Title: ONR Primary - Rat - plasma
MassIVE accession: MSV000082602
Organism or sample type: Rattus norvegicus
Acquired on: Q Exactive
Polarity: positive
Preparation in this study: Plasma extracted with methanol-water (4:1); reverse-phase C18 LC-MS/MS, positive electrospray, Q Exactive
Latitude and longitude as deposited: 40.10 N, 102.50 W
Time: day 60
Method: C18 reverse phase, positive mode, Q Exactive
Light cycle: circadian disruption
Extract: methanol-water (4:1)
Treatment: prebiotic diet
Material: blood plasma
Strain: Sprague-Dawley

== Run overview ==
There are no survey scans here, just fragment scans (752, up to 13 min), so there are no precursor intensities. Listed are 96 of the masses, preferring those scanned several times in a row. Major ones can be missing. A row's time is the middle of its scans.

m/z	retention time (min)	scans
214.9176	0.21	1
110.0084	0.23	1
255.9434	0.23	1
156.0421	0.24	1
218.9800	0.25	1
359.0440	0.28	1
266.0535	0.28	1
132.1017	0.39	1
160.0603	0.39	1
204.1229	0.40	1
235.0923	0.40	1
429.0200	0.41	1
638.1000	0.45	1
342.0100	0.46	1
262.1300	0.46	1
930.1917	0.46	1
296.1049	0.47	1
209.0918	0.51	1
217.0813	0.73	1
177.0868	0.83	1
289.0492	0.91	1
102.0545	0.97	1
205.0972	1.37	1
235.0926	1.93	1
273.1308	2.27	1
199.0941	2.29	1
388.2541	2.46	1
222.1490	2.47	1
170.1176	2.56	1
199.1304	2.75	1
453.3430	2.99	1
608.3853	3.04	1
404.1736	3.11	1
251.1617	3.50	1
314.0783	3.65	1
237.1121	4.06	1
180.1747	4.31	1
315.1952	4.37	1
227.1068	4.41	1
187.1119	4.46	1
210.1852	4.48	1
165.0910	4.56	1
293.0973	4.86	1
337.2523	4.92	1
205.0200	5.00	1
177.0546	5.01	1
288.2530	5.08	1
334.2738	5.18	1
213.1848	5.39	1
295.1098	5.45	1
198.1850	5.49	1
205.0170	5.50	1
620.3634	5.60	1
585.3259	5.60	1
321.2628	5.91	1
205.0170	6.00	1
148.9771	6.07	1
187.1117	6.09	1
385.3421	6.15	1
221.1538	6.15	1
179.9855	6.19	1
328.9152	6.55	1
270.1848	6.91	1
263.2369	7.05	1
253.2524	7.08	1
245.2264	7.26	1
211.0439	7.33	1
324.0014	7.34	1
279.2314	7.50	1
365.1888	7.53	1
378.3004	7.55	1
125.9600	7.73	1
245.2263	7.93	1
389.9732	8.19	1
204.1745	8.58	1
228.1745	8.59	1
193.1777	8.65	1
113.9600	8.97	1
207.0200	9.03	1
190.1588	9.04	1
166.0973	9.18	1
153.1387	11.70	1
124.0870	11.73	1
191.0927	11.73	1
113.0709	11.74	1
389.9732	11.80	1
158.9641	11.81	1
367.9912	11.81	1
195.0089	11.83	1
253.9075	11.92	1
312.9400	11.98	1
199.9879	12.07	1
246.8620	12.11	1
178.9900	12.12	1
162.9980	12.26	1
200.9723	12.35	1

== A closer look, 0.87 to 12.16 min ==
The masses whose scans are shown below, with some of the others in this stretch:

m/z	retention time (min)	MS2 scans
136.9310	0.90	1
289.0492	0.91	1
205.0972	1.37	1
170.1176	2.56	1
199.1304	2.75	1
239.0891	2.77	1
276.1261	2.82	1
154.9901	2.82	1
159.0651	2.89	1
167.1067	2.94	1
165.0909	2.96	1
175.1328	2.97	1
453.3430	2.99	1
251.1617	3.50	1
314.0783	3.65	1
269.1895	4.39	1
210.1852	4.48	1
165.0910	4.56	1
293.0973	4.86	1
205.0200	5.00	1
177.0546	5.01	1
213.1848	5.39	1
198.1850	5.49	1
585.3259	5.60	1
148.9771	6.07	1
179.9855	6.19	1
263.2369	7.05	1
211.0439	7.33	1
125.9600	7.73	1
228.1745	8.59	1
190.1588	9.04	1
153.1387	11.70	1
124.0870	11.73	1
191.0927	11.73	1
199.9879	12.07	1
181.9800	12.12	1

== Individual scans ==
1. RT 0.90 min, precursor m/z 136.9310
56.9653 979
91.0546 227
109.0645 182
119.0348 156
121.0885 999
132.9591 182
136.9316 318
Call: Precursor loses HPO3 to 56.9653.

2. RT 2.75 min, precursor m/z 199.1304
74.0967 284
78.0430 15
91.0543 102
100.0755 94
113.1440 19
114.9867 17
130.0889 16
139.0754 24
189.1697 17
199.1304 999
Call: Tentative composition C14H16N+. The selected precursor is its M+1 isotope peak.

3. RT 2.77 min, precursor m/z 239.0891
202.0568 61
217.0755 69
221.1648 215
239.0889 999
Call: Tentative composition C10H16NaO5+. Another ion of the same compound would help confirm this.

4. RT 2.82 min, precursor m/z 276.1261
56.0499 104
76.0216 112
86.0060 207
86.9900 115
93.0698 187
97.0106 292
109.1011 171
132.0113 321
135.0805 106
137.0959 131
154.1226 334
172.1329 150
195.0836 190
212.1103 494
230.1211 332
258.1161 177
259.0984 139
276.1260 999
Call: [M+H]+ of C12H21NO4S; best candidate, uncertain: 2-(7-carboxyheptyl)-1,3-thiazolidine-4-carboxylic acid, O=C(O)CCCCCCCC1NC(C(=O)O)CS1. Likely class: Carboxylic acids and derivatives.
Possible structures for C12H21NO4S [M+H]+ (probability): 2-(7-carboxyheptyl)-1,3-thiazolidine-4-carboxylic acid, O=C(O)CCCCCCCC1NC(C(=O)O)CS1: 0.68; something else: 0.32
Peak assignments: m/z 56.0499 C3H6N+; m/z 76.0216 C2H6NS+; m/z 86.0060 C3H4NS+ loss of C9H18O4; m/z 86.9900 C3H3OS+ loss of C9H19NO3; m/z 93.0698 C7H9+ loss of C5H13NO4S; m/z 97.0106 C5H5S+ loss of C7H17NO4; m/z 109.1011 C8H13+ loss of C4H9NO4S; m/z 132.0113 C4H6NO2S+ loss of C8H16O2; m/z 135.0805 C9H11O+; m/z 137.0959 C9H13O+ loss of C3H9NO3S; m/z 154.1226 C9H16NO+ loss of C3H6O3S; m/z 172.1329 C9H18NO2+ loss of C3H4O2S; m/z 195.0836 C11H15OS+; m/z 212.1103 C11H18NOS+ loss of CH2O2 + H2O; m/z 230.1211 C11H20NO2S+ loss of CH2O2; m/z 258.1161 C12H20NO3S+ loss of H2O; m/z 276.1260 precursor

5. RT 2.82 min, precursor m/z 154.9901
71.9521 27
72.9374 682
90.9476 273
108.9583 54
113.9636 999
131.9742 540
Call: Reads as inorganic or metal-containing ion.

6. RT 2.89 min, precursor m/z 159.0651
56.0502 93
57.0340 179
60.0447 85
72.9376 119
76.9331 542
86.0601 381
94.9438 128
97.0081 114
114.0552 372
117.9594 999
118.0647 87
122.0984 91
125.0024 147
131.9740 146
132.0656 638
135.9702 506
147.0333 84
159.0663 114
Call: Tentative composition C7H11O4+. A better scan would help confirm this. Some main peaks are unassigned, so the spectrum may be mixed.

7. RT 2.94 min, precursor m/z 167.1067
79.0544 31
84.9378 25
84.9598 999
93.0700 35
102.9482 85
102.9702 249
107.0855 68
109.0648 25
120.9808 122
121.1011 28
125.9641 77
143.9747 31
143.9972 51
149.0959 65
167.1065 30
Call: Composition C10H15O2+; not identified further. A better scan would help confirm this. Some main peaks are unassigned, so the spectrum may be mixed.

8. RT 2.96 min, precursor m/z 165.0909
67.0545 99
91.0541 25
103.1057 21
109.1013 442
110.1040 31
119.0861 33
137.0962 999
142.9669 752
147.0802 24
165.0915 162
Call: Ion C10H13O2+, likely [M+H]+ of C10H12O2; structure open. Likely class: Organooxygen compounds.
Possible structures for C10H12O2 [M+H]+ (probability): Duroquinone, CC1=C(C)C(=O)C(C)=C(C)C1=O: 0.49; something else: 0.51
Peak assignments: m/z 67.0545 C5H7+ loss of C5H6O2; m/z 109.1013 C8H13+ loss of C2O2; m/z 137.0962 C9H13O+ loss of CO; m/z 165.0915 precursor

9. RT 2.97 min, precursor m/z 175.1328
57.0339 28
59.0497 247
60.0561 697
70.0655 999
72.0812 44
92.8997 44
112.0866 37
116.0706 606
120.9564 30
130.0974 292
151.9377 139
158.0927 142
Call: Low-mass fragments fit 130.0974 C5H12N3O+, 116.0706 C5H10NO2+.

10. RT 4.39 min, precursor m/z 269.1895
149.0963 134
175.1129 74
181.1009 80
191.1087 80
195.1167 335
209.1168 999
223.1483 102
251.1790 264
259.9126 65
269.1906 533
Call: Composition C19H25O+; not identified further. A better scan would help confirm this.

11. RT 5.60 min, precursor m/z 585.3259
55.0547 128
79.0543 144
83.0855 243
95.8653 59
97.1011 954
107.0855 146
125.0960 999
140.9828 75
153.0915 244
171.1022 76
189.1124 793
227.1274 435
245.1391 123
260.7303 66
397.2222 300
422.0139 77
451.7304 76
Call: Tentative composition C30H49O11+.
Peak assignments: m/z 55.0547 C4H7+; m/z 79.0543 C6H7+; m/z 83.0855 C6H11+; m/z 97.1011 C7H13+; m/z 107.0855 C8H11+; m/z 125.0960 C8H13O+; m/z 153.0915 C9H13O2+; m/z 171.1022 C9H15O3+; m/z 189.1124 C9H17O4+; m/z 227.1274 C12H19O4+; m/z 245.1391 C12H21O5+; m/z 397.2222 C21H33O7+ loss of C9H16O4

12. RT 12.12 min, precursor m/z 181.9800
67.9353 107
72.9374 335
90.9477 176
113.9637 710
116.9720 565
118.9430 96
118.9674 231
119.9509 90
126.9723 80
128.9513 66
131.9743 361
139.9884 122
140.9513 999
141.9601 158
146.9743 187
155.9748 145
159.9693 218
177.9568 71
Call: Reads as inorganic or metal-containing ion.

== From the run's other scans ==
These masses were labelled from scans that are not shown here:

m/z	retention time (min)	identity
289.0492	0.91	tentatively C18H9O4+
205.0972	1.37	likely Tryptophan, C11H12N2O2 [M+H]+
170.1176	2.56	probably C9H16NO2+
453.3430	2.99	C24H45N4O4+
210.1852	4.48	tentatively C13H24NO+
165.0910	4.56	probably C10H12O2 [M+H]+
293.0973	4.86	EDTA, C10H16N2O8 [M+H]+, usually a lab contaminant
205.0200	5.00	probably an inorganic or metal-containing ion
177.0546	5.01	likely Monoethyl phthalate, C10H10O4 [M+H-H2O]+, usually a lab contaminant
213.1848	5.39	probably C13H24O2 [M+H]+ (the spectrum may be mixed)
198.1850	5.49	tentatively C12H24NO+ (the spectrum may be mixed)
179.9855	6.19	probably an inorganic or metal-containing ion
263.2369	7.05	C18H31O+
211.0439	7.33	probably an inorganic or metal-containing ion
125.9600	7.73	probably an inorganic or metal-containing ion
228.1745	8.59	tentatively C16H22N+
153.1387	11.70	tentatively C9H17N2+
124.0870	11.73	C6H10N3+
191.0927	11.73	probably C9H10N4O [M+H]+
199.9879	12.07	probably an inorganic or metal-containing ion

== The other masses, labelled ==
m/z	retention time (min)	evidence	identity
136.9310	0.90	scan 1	no label
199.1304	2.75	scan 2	perhaps an isotope peak of C14H16N+
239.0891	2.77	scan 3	tentatively C10H16NaO5+
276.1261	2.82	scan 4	tentatively 2-(7-carboxyheptyl)-1,3-thiazolidine-4-carboxylic acid, C12H21NO4S [M+H]+
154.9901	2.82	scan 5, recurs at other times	probably an inorganic or metal-containing ion (perhaps background, or a peak's tail)
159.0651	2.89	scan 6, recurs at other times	tentatively C7H11O4+ (the spectrum may be mixed) (perhaps background, or a peak's tail)
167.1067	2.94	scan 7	probably C10H15O2+ (the spectrum may be mixed)
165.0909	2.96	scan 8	probably C10H12O2 [M+H]+
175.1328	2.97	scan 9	no label
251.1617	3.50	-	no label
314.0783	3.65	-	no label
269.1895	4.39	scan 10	probably C19H25O+
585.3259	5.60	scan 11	tentatively C30H49O11+
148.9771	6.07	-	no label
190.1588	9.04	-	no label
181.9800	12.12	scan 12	probably an inorganic or metal-containing ion